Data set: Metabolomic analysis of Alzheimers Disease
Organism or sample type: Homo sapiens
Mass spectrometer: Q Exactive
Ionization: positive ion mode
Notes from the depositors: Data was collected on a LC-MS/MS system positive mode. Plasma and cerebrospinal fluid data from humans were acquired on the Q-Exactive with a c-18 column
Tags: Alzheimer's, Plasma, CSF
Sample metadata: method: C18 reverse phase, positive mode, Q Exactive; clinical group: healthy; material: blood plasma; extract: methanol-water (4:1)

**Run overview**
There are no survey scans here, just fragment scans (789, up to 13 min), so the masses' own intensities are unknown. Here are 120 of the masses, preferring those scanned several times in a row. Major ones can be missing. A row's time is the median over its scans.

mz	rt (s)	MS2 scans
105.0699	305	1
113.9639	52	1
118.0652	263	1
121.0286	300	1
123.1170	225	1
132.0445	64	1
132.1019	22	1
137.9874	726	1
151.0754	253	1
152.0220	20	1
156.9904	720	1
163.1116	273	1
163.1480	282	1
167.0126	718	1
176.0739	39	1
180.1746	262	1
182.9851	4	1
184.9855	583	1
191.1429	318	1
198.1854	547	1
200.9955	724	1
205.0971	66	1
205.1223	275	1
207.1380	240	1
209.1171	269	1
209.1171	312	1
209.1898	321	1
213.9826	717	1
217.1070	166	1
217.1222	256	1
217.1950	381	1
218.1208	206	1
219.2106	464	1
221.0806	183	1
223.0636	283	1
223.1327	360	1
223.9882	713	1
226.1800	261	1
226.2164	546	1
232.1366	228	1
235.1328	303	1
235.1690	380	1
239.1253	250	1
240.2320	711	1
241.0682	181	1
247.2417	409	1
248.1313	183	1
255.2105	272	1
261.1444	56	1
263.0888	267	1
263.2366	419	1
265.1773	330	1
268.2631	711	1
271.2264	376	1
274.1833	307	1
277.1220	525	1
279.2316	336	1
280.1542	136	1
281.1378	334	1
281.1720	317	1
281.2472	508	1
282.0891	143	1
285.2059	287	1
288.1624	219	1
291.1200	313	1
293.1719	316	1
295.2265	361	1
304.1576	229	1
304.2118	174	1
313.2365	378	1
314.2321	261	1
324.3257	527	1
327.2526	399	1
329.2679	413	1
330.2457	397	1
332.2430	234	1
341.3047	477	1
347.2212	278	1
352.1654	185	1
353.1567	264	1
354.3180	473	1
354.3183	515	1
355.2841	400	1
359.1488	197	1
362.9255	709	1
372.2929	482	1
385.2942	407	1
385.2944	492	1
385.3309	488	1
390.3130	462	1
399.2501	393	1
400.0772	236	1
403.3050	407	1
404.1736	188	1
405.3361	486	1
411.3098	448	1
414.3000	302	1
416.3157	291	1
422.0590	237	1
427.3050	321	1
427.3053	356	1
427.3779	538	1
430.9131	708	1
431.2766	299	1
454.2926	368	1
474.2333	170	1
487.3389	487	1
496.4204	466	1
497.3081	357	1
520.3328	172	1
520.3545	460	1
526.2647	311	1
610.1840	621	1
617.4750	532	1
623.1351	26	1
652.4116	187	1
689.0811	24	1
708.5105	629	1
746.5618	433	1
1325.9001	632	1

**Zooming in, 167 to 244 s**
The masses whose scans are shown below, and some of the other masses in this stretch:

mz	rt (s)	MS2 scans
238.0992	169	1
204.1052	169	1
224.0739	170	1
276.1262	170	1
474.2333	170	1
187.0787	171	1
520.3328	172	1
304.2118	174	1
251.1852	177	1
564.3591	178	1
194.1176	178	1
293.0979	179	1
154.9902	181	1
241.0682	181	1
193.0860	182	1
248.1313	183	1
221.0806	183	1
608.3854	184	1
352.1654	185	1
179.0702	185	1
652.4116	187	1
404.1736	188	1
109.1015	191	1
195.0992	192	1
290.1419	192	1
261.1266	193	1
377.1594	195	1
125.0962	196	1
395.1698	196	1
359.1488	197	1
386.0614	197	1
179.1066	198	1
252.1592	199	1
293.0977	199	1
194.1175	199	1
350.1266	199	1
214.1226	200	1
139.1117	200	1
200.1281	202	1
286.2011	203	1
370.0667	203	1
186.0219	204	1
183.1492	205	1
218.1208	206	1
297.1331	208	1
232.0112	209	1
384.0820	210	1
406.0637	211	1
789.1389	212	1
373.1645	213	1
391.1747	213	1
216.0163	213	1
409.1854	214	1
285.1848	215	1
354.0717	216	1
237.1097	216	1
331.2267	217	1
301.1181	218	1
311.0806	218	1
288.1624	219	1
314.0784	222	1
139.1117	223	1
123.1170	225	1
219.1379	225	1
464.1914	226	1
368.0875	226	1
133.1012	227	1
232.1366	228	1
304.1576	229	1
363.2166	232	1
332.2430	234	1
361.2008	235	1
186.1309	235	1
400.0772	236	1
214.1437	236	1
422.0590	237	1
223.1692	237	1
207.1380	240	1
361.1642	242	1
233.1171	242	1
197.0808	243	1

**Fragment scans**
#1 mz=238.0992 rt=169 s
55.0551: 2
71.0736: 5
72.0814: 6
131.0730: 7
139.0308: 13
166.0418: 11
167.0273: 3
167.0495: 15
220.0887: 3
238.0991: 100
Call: Tentatively Radafaxine, CC1NC(C)(C)COC1(O)c1cccc(Cl)c1 (C13H18ClNO2, [M+H-H2O]+). Likely class: Oxazinanes.
Chance of each structure for C13H18ClNO2 [M+H-H2O]+: Radafaxine, CC1NC(C)(C)COC1(O)c1cccc(Cl)c1, p=67%; hydroxybupropion, CC(NC(C)(C)CO)C(=O)c1cccc(Cl)c1, p=23%; none of these, p=10%
Peaks: 55.0551 C4H7+ (loss of C9H10ClNO); 72.0814 C4H10N+ (loss of C9H7ClO); 131.0730 C9H9N+•; 139.0308 C8H8Cl+ (loss of C5H9NO); 166.0418 C9H9ClN+ (loss of C4H8O); 167.0273 C9H8ClO+ (loss of C4H9N); 167.0495 C9H10ClN+•; 220.0887 C13H15ClN+ (loss of H2O); 238.0991 precursor

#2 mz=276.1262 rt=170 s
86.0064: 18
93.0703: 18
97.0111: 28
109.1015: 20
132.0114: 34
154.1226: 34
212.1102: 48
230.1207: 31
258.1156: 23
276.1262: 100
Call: Tentatively 2-(7-carboxyheptyl)-1,3-thiazolidine-4-carboxylic acid, O=C(O)CCCCCCCC1NC(C(=O)O)CS1 (C12H21NO4S, [M+H]+). Likely class: Carboxylic acids and derivatives.
Chance of each structure for C12H21NO4S [M+H]+: 2-(7-carboxyheptyl)-1,3-thiazolidine-4-carboxylic acid, O=C(O)CCCCCCCC1NC(C(=O)O)CS1, p=68%; none of these, p=32%
Peaks: 86.0064 C3H4NS+ (loss of C9H18O4); 93.0703 C7H9+ (loss of C5H13NO4S); 97.0111 C5H5S+ (loss of C7H17NO4); 109.1015 C8H13+ (loss of C4H9NO4S); 132.0114 C4H6NO2S+ (loss of C8H16O2); 154.1226 C9H16NO+ (loss of C3H6O3S); 212.1102 C11H18NOS+ (loss of CH2O2 + H2O); 230.1207 C11H20NO2S+ (loss of CH2O2); 258.1156 C12H20NO3S+ (loss of H2O); 276.1262 precursor

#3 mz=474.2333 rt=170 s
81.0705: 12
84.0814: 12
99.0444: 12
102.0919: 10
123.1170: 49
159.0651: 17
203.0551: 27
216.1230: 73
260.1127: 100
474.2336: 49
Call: Best ion formula, uncertain: C22H36NO10+.
Peaks: 81.0705 C6H9+; 84.0814 C5H10N+; 99.0444 C5H7O2+; 102.0919 C5H12NO+; 123.1170 C9H15+; 159.0651 C7H11O4+; 203.0551 C8H11O6+; 216.1230 C10H18NO4+; 260.1127 C11H18NO6+; 474.2336 precursor

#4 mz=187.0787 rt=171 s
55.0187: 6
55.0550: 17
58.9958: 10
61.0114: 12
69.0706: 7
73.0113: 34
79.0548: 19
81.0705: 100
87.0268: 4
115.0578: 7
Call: Best ion formula, uncertain: C9H15O2S+.
Peaks: 55.0187 C3H3O+ (loss of C6H12OS); 55.0550 C4H7+ (loss of C5H8O2S); 58.9958 C2H3S+ (loss of C7H12O2); 61.0114 C2H5S+ (loss of C7H10O2); 69.0706 C5H9+ (loss of C4H6O2S); 73.0113 C3H5S+ (loss of C6H10O2); 79.0548 C6H7+ (loss of C3H8O2S); 81.0705 C6H9+ (loss of C3H6O2S); 87.0268 C4H7S+ (loss of C5H8O2); 115.0578 C6H11S+ (loss of C3H4O2)

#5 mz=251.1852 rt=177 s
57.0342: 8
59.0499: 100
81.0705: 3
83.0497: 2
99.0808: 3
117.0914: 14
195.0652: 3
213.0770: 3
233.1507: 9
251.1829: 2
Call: Tentatively Tetrapropylene glycol, CC(O)COC(C)COC(C)COC(C)CO (C12H26O5, [M+H]+). Likely class: Organooxygen compounds.
Chance of each structure for C12H26O5 [M+H]+: Tetrapropylene glycol, CC(O)COC(C)COC(C)COC(C)CO, p=51%; CC(O)COCC(C)OC(C)COCC(C)O, p=7%; 1-[2-[2-(2-hydroxypropoxy)propoxy]propoxy]propan-2-ol, CC(O)COCC(C)OCC(C)OCC(C)O, p=6%; 3-[3-[3-(3-hydroxypropoxy)propoxy]propoxy]propan-1-ol, OCCCOCCCOCCCOCCCO, p=4%; none of these, p=32%
Peaks: 57.0342 C3H5O+; 59.0499 C3H7O+ (loss of C9H20O4); 117.0914 C6H13O2+ (loss of C6H14O3)

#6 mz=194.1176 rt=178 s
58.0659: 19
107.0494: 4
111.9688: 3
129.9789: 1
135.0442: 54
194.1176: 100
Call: Tentatively (4-carboxyphenyl)methyl-trimethylazanium, C[N+](C)(C)Cc1ccc(C(=O)O)cc1 (C11H16NO2, [M]+).
Chance of each structure for C11H16NO2 [M]+: (4-carboxyphenyl)methyl-trimethylazanium, C[N+](C)(C)Cc1ccc(C(=O)O)cc1, p=58%; (3-carboxyphenyl)methyl-trimethylazanium, C[N+](C)(C)Cc1cccc(C(=O)O)c1, p=6%; none of these, p=36%
Peaks: 58.0659 C3H8N+ (loss of C8H8O2); 107.0494 C7H7O+ (loss of C4H9NO); 135.0442 C8H7O2+ (loss of C3H9N); 194.1176 precursor

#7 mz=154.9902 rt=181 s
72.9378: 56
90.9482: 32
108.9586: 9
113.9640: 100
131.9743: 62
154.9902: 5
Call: Reads as inorganic or metal-containing ion.

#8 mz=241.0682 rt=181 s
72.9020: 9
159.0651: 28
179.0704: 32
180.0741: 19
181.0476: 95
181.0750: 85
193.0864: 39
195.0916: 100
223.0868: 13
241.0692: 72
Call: Composition C9H14NaO6+; not identified further.

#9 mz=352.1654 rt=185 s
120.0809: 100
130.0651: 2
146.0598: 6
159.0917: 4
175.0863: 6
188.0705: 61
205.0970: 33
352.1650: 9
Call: [M+H]+, C20H21N3O3, NC(Cc1ccccc1)C(=O)NC(Cc1c[nH]c2ccccc12)C(=O)O, H-phe-trp-oh [level 2]. Compound class: Organic acids and derivatives / Carboxylic acids and derivatives.
Peaks: 120.0809 C8H10N+ phenylalanine immonium; 130.0651 C9H8N+ indolylmethyl (quinolinium); 146.0598 C9H8NO+; 159.0917 C10H11N2+ tryptophan immonium; 175.0863 C10H11N2O+ (loss of C10H11NO2); 188.0705 C11H10NO2+ (piece *C(Cc1c[nH]c2ccccc12)C(=O)O); 205.0970 C11H13N2O2+ (piece *NC(Cc1c[nH]c2ccccc12)C(=O)O); 352.1650 precursor

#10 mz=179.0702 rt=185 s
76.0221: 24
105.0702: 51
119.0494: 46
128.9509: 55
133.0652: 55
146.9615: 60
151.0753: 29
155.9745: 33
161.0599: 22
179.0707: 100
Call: Composition C10H11O3+; not identified further.

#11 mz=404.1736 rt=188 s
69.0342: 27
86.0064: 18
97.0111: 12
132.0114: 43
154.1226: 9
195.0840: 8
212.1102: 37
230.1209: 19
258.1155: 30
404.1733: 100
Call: Small ions: 154.1226 C9H16NO+, 69.0342 C4H5O+. No formula scored well. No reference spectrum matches.

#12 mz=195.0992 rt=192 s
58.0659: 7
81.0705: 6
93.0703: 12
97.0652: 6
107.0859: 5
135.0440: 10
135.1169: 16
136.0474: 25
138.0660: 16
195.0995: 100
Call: Best ion formula, uncertain: C9H16NaO3+. The call may need more than this one scan.

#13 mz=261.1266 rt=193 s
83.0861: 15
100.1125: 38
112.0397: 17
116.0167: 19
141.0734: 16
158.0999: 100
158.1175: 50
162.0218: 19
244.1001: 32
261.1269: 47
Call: [M+H]+ of C11H20N2O3S; a weak lead is 2-[(2-pentyl-1,3-thiazolidine-4-carbonyl)amino]acetic acid, CCCCCC1NC(C(=O)NCC(=O)O)CS1 or something close to it. Likely class: Carboxylic acids and derivatives.
Peaks: 83.0861 C6H11+ (loss of C5H10N2O3S); 100.1125 C6H14N+ (loss of C5H7NO3S); 112.0397 C5H6NO2+ (loss of C6H15NOS); 116.0167 C4H6NOS+ (loss of C7H15NO2); 141.0734 C8H13S+ (loss of C3H8N2O3); 158.0999 C8H16NS+ (loss of C3H5NO3); 158.1175 C8H16NO2+ (loss of C3H5NOS); 162.0218 C5H8NO3S+ (loss of C6H13N); 244.1001 C11H18NO3S+ (loss of NH3); 261.1269 precursor

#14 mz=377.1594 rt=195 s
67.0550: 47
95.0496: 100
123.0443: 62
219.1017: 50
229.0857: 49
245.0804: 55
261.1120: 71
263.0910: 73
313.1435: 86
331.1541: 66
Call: Composition C20H25O7+; not identified further.
Peaks: 67.0550 C5H7+; 95.0496 C6H7O+; 123.0443 C7H7O2+; 219.1017 C13H15O3+ (loss of C7H10O4); 229.0857 C14H13O3+ (loss of C6H12O4); 261.1120 C15H17O4+ (loss of C5H8O3); 313.1435 C19H21O4+ (loss of CH2O2 + H2O); 331.1541 C19H23O5+ (loss of CH2O2)

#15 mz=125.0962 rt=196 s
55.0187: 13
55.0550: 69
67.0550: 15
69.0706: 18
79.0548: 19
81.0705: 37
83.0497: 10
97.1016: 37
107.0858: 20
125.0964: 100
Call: Likely formula C8H12O ([M+H]+, ion C8H13O+).
Peaks: 55.0187 C3H3O+ (loss of C5H10); 55.0550 C4H7+ (loss of C4H6O); 67.0550 C5H7+ (loss of C3H6O); 69.0706 C5H9+ (loss of C3H4O); 79.0548 C6H7+ (loss of C2H6O); 81.0705 C6H9+ (loss of C2H4O); 83.0497 C5H7O+ (loss of C3H6); 97.1016 C7H13+ (loss of CO); 107.0858 C8H11+ (loss of H2O); 125.0964 precursor

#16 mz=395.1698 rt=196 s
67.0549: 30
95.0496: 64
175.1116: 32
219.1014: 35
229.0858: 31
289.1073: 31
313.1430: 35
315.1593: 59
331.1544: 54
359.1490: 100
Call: Likely formula C20H26O8 ([M+H]+, ion C20H27O8+).
Peaks: 67.0549 C5H7+; 95.0496 C6H7O+; 175.1116 C12H15O+; 219.1014 C13H15O3+ (loss of C7H12O5); 229.0858 C14H13O3+ (loss of C6H14O5); 289.1073 C16H17O5+ (loss of C4H10O3); 315.1593 C19H23O4+ (loss of CH4O4); 331.1544 C19H23O5+ (loss of CH2O2 + H2O); 359.1490 C20H23O6+ (loss of 2 H2O)

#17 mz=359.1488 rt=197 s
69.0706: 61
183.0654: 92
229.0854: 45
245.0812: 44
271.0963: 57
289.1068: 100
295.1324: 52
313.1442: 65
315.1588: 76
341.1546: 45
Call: Elutes with scan 16, and the two masses fit one molecule, C20H26O8, as [M+H]+ there and [M+H-2H2O]+ here. The ion is then C20H23O6+.
Peaks: 69.0706 C5H9+; 183.0654 C9H11O4+ (loss of C11H12O2); 245.0812 C14H13O4+ (loss of C6H10O2); 271.0963 C16H15O4+ (loss of C4H8O2); 313.1442 C19H21O4+ (loss of CH2O2)

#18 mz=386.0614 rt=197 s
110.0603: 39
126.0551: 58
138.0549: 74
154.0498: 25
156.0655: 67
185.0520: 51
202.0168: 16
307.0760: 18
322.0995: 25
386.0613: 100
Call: Likely formula C15H13F2N3O5S ([M+H]+, ion C15H14F2N3O5S+). Likely class: Benzimidazoles.
Chance of each structure for C15H13F2N3O5S [M+H]+: COc1c(CS(=O)(=O)c2nc3ccc(OC(F)F)cc3[nH]2)[nH]ccc1=O (in silico), p=18%; none of these, p=82%
Peaks: 110.0603 C6H8NO+; 126.0551 C6H8NO2+; 138.0549 C7H8NO2+; 386.0613 precursor

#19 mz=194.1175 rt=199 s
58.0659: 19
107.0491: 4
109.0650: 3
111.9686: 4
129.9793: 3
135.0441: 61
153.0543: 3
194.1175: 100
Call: Tentatively (4-carboxyphenyl)methyl-trimethylazanium, C[N+](C)(C)Cc1ccc(C(=O)O)cc1 (C11H16NO2, [M]+).
Chance of each structure for C11H16NO2 [M]+: (4-carboxyphenyl)methyl-trimethylazanium, C[N+](C)(C)Cc1ccc(C(=O)O)cc1, p=58%; (3-carboxyphenyl)methyl-trimethylazanium, C[N+](C)(C)Cc1cccc(C(=O)O)c1, p=6%; none of these, p=36%
Peaks: 58.0659 C3H8N+ (loss of C8H8O2); 107.0491 C7H7O+ (loss of C4H9NO); 109.0650 C7H9O+ (loss of C4H7NO); 135.0441 C8H7O2+ (loss of C3H9N); 194.1175 precursor

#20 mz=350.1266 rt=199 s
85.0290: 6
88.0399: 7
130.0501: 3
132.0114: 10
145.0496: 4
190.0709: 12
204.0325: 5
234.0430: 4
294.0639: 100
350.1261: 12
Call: Small ions: 88.0399 C3H6NO2+, 85.0290 C4H5O2+. No formula scored well. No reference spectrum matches.

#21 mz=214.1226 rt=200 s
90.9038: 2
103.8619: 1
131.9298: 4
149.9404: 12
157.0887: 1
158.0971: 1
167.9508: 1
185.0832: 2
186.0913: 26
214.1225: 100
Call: Composition C14H16NO+; not identified further.
Peaks: 186.0913 C12H12NO+ (loss of C2H4); 214.1225 precursor

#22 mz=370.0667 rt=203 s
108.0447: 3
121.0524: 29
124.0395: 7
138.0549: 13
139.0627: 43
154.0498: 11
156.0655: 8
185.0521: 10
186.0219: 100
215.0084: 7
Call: Tentatively COc1c(CS(=O)c2nc3ccc(OC(F)F)cc3[nH]2)[nH]ccc1=O (C15H13F2N3O4S, [M+H]+). Likely class: Benzimidazoles.
Chance of each structure for C15H13F2N3O4S [M+H]+: COc1c(CS(=O)c2nc3ccc(OC(F)F)cc3[nH]2)[nH]ccc1=O, p=62%; COc1ccnc(CS(=O)c2nc3ccc(OC(F)F)cc3[nH]2)c1O (in silico), p=4%; none of these, p=34%
Peaks: 121.0524 C7H7NO+•; 124.0395 C6H6NO2+; 138.0549 C7H8NO2+; 139.0627 C7H9NO2+•

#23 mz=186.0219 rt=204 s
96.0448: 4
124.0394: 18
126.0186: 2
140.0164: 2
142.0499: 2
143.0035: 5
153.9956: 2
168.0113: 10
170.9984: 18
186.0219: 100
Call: Likely formula C7H7NO3S ([M+H]+, ion C7H8NO3S+).
Peaks: 96.0448 C5H6NO+ (loss of C2H2O2S); 124.0394 C6H6NO2+ (loss of CH2OS); 126.0186 C5H4NO3+ (loss of C2H4S); 140.0164 C6H6NOS+ (loss of CH2O2); 142.0499 C6H8NO3+ (loss of CS); 143.0035 C5H5NO2S+•; 153.9956 C6H4NO2S+ (loss of CH4O); 168.0113 C7H6NO2S+ (loss of H2O); 170.9984 C6H5NO3S+•; 186.0219 precursor

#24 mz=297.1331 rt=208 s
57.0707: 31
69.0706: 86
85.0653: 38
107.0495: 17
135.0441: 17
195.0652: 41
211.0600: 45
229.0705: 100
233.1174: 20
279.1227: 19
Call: Likely formula C15H20O6 ([M+H]+, ion C15H21O6+).
Peaks: 57.0707 C4H9+; 69.0706 C5H9+; 85.0653 C5H9O+; 107.0495 C7H7O+ (loss of C8H14O5); 135.0441 C8H7O2+ (loss of C7H14O4); 195.0652 C10H11O4+ (loss of C5H10O2); 211.0600 C10H11O5+ (loss of C5H10O); 229.0705 C10H13O6+ (loss of C5H8); 233.1174 C14H17O3+ (loss of CH2O2 + H2O); 279.1227 C15H19O5+ (loss of H2O)

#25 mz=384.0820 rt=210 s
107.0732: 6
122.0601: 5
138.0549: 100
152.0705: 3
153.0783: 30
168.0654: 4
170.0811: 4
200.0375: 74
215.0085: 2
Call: C16H15F2N3O4S, seen as [M+H]+. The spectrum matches Pantoprazole, COc1ccnc(CS(=O)c2nc3ccc(OC(F)F)cc3[nH]2)c1OC (MSI level 2). Compound class: Organoheterocyclic compounds > Benzimidazoles.
Peaks: 122.0601 C7H8NO+; 138.0549 C7H8NO2+ (piece *c1nccc(OC)c1OC); 152.0705 C8H10NO2+ (piece *Cc1nccc(OC)c1OC); 153.0783 C8H11NO2+•

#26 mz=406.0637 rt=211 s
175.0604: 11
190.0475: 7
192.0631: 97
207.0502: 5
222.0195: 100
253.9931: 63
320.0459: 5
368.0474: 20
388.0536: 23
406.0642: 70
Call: Comes out with scan 25, and the two masses fit one molecule, C16H15F2N3O4S, as [M+H]+ there and [M+Na]+ here. Pantoprazole, C16H15F2N3O4S, [M+Na]+, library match (level 2). SMILES COc1ccnc(CS(=O)c2nc3ccc(OC(F)F)cc3[nH]2)c1OC. Belongs to Organoheterocyclic compounds > Benzimidazoles.
Peaks: 175.0604 C8H10NNaO2+•; 253.9931 C10H5FNO4S+ (loss of C6H10FN2Na); 406.0642 precursor

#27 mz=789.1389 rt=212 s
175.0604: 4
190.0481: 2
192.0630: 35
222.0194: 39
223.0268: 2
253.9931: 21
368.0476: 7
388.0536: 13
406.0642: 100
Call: Elutes with scan 25, and together they fit one molecule, C16H15F2N3O4S, as [M+H]+ there and [2M+Na]+ here. The ion is then C32H30F4N6NaO8S2+.

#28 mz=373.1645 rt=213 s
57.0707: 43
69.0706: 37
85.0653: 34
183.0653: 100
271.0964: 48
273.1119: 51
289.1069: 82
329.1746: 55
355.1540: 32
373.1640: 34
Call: Composition C21H25O6+; not identified further.
Peaks: 57.0707 C4H9+; 69.0706 C5H9+; 85.0653 C5H9O+; 183.0653 C9H11O4+ (loss of C12H14O2); 271.0964 C16H15O4+ (loss of C5H10O2); 355.1540 C21H23O5+ (loss of H2O); 373.1640 precursor

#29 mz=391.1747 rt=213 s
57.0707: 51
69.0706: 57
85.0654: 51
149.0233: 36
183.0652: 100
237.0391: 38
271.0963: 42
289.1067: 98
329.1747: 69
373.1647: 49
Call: Likely formula C21H26O7 ([M+H]+, ion C21H27O7+).
Peaks: 57.0707 C4H9+; 69.0706 C5H9+; 85.0654 C5H9O+; 149.0233 C8H5O3+; 183.0652 C9H11O4+; 237.0391 C11H9O6+ (loss of C10H18O); 373.1647 C21H25O6+ (loss of H2O)

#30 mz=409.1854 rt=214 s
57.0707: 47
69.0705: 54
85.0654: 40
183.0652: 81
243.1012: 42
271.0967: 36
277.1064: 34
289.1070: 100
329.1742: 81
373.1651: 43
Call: Likely formula C21H28O8 ([M+H]+, ion C21H29O8+).
Peaks: 57.0707 C4H9+; 69.0705 C5H9+; 85.0654 C5H9O+; 183.0652 C9H11O4+; 289.1070 C16H17O5+ (loss of C5H12O3); 373.1651 C21H25O6+ (loss of 2 H2O)

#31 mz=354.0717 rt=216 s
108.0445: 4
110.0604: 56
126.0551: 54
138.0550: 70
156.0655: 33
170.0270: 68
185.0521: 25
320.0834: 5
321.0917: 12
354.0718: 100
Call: [M+H]+ of C15H13F2N3O3S. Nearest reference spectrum 4'-O-Demethyl pantoprazole sulfide, COc1c(CSc2nc3ccc(OC(F)F)cc3[nH]2)[nH]ccc1=O; the fit is partial, so an isomer is as likely.
Peaks: 108.0445 C6H6NO+; 110.0604 C6H8NO+; 126.0551 C6H8NO2+; 138.0550 C7H8NO2+; 170.0270 C7H8NO2S+ (loss of C8H6F2N2O); 354.0718 precursor

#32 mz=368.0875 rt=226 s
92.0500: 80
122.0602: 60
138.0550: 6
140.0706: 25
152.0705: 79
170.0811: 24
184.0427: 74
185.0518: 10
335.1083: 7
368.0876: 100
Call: C16H15F2N3O3S, seen as [M+H]+. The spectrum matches Pantoprazole sulfide, COc1ccnc(CSc2nc3cc(OC(F)F)ccc3[nH]2)c1OC (MSI level 2).
Peaks: 122.0602 C7H8NO+; 138.0550 C7H8NO2+ (piece *c1nccc(OC)c1OC); 152.0705 C8H10NO2+ (piece *Cc1nccc(OC)c1OC); 184.0427 C8H10NO2S+ (piece *SCc1nccc(OC)c1OC); 368.0876 precursor

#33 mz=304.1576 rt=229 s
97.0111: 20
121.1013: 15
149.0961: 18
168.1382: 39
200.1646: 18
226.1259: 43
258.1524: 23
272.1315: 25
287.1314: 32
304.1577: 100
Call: Likely formula C14H25NO4S ([M+H]+, ion C14H26NO4S+). Likely class: Carboxylic acids and derivatives.
Chance of each structure for C14H25NO4S [M+H]+: COC(=O)CCCCCCCCC1NC(C(=O)O)CS1 (in silico), p=21%; none of these, p=79%
Peaks: 97.0111 C5H5S+; 121.1013 C9H13+ (loss of C5H13NO4S); 149.0961 C10H13O+; 168.1382 C10H18NO+ (loss of C4H8O3S); 200.1646 C11H22NO2+ (loss of C3H4O2S); 226.1259 C12H20NOS+ (loss of C2H6O3); 258.1524 C13H24NO2S+ (loss of CH2O2); 272.1315 C13H22NO3S+ (loss of CH4O); 287.1314 C14H23O4S+ (loss of NH3); 304.1577 precursor

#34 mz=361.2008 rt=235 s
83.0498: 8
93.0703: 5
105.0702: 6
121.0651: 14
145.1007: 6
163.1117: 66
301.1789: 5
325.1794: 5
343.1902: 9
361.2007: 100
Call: [M+H]+, C21H28O5, CC12CCC(=O)C=C1CCC1C2C(=O)CC2(C)C1CCC2(O)C(=O)CO, Cortisone [level 2]. Compound class: Steroids and steroid derivatives.
Peaks: 93.0703 C7H9+; 105.0702 C8H9+; 121.0651 C8H9O+; 145.1007 C11H13+; 163.1117 C11H15O+ (loss of C10H14O4); 361.2007 precursor

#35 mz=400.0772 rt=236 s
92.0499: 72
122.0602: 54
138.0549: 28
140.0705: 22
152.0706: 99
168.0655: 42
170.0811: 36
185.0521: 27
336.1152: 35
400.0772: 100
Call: [M+H]+ of C16H15F2N3O5S, probably COc1ccnc(CS(=O)(=O)c2nc3ccc(OC(F)F)cc3[nH]2)c1OC. Likely class: Benzimidazoles.
Chance of each structure for C16H15F2N3O5S [M+H]+: COc1ccnc(CS(=O)(=O)c2nc3ccc(OC(F)F)cc3[nH]2)c1OC, p=81%; none of these, p=19%
Peaks: 122.0602 C7H8NO+; 138.0549 C7H8NO2+ (piece *c1nccc(OC)c1OC); 140.0705 C7H10NO2+ (piece *c1nccc(OC)c1OC); 152.0706 C8H10NO2+ (piece *Cc1nccc(OC)c1OC); 400.0772 precursor

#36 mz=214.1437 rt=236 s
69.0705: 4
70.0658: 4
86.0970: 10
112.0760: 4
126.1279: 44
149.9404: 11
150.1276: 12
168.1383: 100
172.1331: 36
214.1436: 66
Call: Likely formula C11H19NO3 ([M+H]+, ion C11H20NO3+). Likely class: Carboxylic acids and derivatives.
Chance of each structure for C11H19NO3 [M+H]+: 4-methyl-2-[[(Z)-4-oxopent-2-en-2-yl]amino]pentanoic acid, CC(=O)C=C(C)NC(CC(C)C)C(=O)O, p=30%; CCC(C)C(NC(C)=CC(C)=O)C(=O)O (in silico), p=3%; none of these, p=67%
Peaks: 69.0705 C5H9+ (loss of C6H11NO3); 70.0658 C4H8N+ (loss of C7H12O3); 86.0970 C5H12N+ (loss of C6H8O3); 112.0760 C6H10NO+ (loss of C5H10O2); 126.1279 C8H16N+ (loss of C3H4O3); 150.1276 C10H16N+ (loss of CH2O2 + H2O); 168.1383 C10H18NO+ (loss of CH2O2); 172.1331 C9H18NO2+ (loss of C2H2O); 214.1436 precursor

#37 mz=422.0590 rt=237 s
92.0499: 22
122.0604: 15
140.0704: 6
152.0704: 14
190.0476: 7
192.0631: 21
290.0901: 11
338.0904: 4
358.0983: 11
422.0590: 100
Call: Appears at about the same time as scan 35, and together they fit one molecule, C16H15F2N3O5S, as [M+H]+ there and [M+Na]+ here. Tentatively COc1ccnc(CS(=O)(=O)c2nc3ccc(OC(F)F)cc3[nH]2)c1OC (C16H15F2N3O5S, [M+Na]+). Likely class: Benzimidazoles.
Chance of each structure for C16H15F2N3O5S [M+Na]+: COc1ccnc(CS(=O)(=O)c2nc3ccc(OC(F)F)cc3[nH]2)c1OC, p=52%; COc1ccnc(CS(=O)(=O)c2nc3ccccc3n2OC(F)F)c1OC, p=7%; COc1cc[n+]([O-])c(CS(=O)c2nc3ccc(OC(F)F)cc3[nH]2)c1OC, p=4%; none of these, p=37%
Peaks: 122.0604 C7H8NO+; 140.0704 C7H10NO2+; 152.0704 C8H10NO2+; 290.0901 C15H13N3NaO2+ (loss of CH2F2O3S); 358.0983 C16H15F2N3NaO3+ (loss of O2S); 422.0590 precursor

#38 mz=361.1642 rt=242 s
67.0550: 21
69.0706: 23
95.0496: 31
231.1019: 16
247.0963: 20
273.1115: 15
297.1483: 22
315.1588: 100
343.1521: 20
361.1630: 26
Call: Likely formula C20H24O6 ([M+H]+, ion C20H25O6+).
Peaks: 67.0550 C5H7+; 69.0706 C5H9+; 95.0496 C6H7O+; 231.1019 C14H15O3+ (loss of C6H10O3); 247.0963 C14H15O4+ (loss of C6H10O2); 361.1630 precursor

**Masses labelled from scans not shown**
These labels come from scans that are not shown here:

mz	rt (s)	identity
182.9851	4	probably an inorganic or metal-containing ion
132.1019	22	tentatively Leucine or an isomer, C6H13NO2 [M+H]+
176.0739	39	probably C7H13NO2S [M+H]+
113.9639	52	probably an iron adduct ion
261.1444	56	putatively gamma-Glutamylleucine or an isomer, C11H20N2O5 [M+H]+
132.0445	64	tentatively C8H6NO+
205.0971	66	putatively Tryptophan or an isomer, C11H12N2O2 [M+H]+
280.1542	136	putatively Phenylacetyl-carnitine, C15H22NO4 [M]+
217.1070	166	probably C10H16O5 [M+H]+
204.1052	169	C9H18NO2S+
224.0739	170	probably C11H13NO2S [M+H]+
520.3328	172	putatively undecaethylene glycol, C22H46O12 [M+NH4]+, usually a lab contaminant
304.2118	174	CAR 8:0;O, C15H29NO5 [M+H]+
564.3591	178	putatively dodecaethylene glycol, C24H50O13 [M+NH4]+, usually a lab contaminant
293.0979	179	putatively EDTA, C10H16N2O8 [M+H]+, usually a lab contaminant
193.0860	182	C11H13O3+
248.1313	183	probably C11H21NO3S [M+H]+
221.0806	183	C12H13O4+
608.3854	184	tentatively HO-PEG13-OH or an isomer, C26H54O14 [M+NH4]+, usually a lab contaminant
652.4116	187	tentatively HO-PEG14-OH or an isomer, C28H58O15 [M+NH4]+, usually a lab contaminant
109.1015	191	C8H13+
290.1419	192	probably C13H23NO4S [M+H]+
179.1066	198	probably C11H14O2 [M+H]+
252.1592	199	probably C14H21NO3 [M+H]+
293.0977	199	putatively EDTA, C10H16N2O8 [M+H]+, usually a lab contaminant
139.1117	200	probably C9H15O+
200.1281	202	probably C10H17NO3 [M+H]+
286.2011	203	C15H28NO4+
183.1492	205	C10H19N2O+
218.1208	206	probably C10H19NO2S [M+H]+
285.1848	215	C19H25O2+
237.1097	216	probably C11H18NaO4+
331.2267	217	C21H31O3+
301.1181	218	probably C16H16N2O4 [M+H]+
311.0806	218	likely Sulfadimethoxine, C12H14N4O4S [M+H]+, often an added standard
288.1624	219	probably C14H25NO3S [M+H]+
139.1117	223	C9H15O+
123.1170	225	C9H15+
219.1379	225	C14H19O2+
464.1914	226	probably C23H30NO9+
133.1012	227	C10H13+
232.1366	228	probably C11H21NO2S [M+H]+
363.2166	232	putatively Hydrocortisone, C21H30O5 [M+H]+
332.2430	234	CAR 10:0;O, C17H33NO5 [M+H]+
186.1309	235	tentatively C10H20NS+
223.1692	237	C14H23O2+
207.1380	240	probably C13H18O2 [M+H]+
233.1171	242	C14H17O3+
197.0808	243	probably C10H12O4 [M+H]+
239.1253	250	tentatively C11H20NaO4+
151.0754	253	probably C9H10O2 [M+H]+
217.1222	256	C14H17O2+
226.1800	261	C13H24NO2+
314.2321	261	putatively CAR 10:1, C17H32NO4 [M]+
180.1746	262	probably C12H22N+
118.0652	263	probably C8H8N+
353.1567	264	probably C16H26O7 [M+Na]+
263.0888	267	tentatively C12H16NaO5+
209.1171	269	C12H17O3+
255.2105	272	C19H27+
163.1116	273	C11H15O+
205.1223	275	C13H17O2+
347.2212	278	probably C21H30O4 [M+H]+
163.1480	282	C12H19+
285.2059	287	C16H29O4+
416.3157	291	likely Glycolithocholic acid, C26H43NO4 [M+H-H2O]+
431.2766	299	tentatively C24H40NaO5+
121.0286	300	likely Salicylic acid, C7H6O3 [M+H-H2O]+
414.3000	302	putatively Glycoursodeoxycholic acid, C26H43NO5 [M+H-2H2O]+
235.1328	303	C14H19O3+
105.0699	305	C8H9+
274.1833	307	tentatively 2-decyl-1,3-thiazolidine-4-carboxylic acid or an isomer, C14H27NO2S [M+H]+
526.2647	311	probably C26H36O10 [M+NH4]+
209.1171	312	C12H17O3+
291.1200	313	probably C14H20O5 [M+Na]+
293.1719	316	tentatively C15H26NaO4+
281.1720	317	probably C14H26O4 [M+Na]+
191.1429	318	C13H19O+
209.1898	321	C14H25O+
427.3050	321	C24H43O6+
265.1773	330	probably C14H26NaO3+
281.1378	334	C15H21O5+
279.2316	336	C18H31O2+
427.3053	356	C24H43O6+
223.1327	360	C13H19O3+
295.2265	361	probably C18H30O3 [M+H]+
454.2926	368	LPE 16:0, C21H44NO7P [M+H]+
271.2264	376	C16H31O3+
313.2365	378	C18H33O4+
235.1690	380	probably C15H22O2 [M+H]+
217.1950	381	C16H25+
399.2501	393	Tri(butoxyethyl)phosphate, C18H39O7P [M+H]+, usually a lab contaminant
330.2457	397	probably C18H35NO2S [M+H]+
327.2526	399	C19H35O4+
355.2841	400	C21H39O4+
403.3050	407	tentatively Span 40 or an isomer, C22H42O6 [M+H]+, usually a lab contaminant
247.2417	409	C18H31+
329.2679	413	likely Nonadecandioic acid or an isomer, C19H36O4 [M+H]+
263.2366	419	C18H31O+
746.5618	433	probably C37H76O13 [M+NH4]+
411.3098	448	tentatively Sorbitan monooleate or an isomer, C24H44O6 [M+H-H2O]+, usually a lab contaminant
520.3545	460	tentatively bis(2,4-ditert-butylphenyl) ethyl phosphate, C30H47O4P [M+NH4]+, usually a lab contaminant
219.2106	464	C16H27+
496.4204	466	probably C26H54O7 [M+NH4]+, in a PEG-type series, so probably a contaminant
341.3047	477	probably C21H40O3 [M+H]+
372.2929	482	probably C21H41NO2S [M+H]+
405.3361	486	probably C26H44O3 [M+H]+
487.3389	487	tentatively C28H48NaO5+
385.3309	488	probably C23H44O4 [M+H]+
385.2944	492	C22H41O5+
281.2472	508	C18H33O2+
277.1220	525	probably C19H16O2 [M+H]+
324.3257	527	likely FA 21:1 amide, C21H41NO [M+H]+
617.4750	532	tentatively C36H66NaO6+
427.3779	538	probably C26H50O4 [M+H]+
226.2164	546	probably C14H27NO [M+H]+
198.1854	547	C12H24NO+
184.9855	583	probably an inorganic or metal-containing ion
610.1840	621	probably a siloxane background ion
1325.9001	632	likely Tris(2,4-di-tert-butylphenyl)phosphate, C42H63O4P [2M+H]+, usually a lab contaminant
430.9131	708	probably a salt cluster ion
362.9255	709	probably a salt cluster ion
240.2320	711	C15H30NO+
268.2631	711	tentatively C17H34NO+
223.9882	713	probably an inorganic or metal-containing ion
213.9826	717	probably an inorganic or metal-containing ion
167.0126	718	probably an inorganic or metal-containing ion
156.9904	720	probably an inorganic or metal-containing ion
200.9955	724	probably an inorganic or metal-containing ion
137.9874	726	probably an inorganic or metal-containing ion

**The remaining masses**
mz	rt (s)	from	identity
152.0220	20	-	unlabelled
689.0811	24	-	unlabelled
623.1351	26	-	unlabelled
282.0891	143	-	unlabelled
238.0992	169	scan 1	tentatively Radafaxine, C13H18ClNO2 [M+H-H2O]+
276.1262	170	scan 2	tentatively 2-(7-carboxyheptyl)-1,3-thiazolidine-4-carboxylic acid, C12H21NO4S [M+H]+
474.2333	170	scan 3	tentatively C22H36NO10+
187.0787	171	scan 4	tentatively C9H15O2S+
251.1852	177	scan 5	tentatively Tetrapropylene glycol, C12H26O5 [M+H]+, usually a lab contaminant
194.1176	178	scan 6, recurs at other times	tentatively (4-carboxyphenyl)methyl-trimethylazanium, C11H16NO2 [M]+, usually a lab contaminant (perhaps background, or a peak's tail)
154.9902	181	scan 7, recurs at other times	probably an inorganic or metal-containing ion (perhaps background, or a peak's tail)
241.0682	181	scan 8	probably C9H14NaO6+
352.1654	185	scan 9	putatively H-phe-trp-oh, C20H21N3O3 [M+H]+
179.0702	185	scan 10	probably C10H11O3+
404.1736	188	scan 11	unlabelled
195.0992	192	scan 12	tentatively C9H16NaO3+
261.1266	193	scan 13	tentatively 2-[(2-pentyl-1,3-thiazolidine-4-carbonyl)amino]acetic acid or an isomer, C11H20N2O3S [M+H]+
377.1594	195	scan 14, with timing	probably [M+H-H2O]+ of the molecule that gives 395.1698 (C20H26O8)
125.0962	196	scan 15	probably C8H12O [M+H]+
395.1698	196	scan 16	probably C20H26O8 [M+H]+
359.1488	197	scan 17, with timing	probably [M+H-2H2O]+ of the molecule that gives 395.1698 (C20H26O8)
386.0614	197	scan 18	probably C15H13F2N3O5S [M+H]+
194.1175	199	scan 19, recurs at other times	tentatively (4-carboxyphenyl)methyl-trimethylazanium, C11H16NO2 [M]+, usually a lab contaminant (perhaps background, or a peak's tail)
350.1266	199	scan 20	unlabelled
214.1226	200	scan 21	C14H16NO+
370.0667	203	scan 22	tentatively COc1c(CS(=O)c2nc3ccc(OC(F)F)cc3[nH]2)[nH]ccc1=O, C15H13F2N3O4S [M+H]+
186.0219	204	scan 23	probably C7H7NO3S [M+H]+
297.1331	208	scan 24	probably C15H20O6 [M+H]+
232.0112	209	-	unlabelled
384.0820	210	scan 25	putatively Pantoprazole, C16H15F2N3O4S [M+H]+
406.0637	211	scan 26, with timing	probably [M+Na]+ of the molecule that gives 384.0820 (putatively Pantoprazole)
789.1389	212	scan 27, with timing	probably [2M+Na]+ of the molecule that gives 384.0820 (putatively Pantoprazole)
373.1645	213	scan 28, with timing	probably [M+H-2H2O]+ of the molecule that gives 409.1854 (C21H28O8)
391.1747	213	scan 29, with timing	probably [M+H-H2O]+ of the molecule that gives 409.1854 (C21H28O8)
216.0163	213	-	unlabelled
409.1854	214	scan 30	probably C21H28O8 [M+H]+
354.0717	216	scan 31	tentatively 4'-O-Demethyl pantoprazole sulfide or an isomer, C15H13F2N3O3S [M+H]+
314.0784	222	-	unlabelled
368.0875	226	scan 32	putatively Pantoprazole sulfide, C16H15F2N3O3S [M+H]+
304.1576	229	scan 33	probably C14H25NO4S [M+H]+
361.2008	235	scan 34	putatively Cortisone, C21H28O5 [M+H]+
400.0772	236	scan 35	likely COc1ccnc(CS(=O)(=O)c2nc3ccc(OC(F)F)cc3[nH]2)c1OC, C16H15F2N3O5S [M+H]+
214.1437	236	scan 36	probably C11H19NO3 [M+H]+
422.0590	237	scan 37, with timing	probably [M+Na]+ of the molecule that gives 400.0772 (C16H15F2N3O5S)
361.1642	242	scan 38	probably C20H24O6 [M+H]+
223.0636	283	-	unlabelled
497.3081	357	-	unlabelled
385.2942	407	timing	probably [M+H-H2O]+ of the molecule that gives 403.3050 (tentatively Span 40 or an isomer), usually a lab contaminant
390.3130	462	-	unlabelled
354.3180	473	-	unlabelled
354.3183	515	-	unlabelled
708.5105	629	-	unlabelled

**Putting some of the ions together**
- At 196 s, 3 masses probably come from one molecule, C20H26O8: 395.1698 [M+H]+, 377.1594 [M+H-H2O]+ and 359.1488 [M+H-2H2O]+.
- At 210 s, 3 masses probably come from one molecule, putatively Pantoprazole (C16H15F2N3O4S): 384.0820 [M+H]+, 406.0637 [M+Na]+ and 789.1389 [2M+Na]+.
- At 214 s, 3 masses probably come from one molecule, C21H28O8: 409.1854 [M+H]+, 391.1747 [M+H-H2O]+ and 373.1645 [M+H-2H2O]+.
- At 236 s, 2 masses probably come from one molecule, likely COc1ccnc(CS(=O)(=O)c2nc3ccc(OC(F)F)cc3[nH]2)c1OC (C16H15F2N3O5S): 400.0772 [M+H]+ and 422.0590 [M+Na]+.
- At 407 s, 2 masses probably come from one molecule, tentatively Span 40 or an isomer (C22H42O6), usually a lab contaminant: 403.3050 [M+H]+ and 385.2942 [M+H-H2O]+.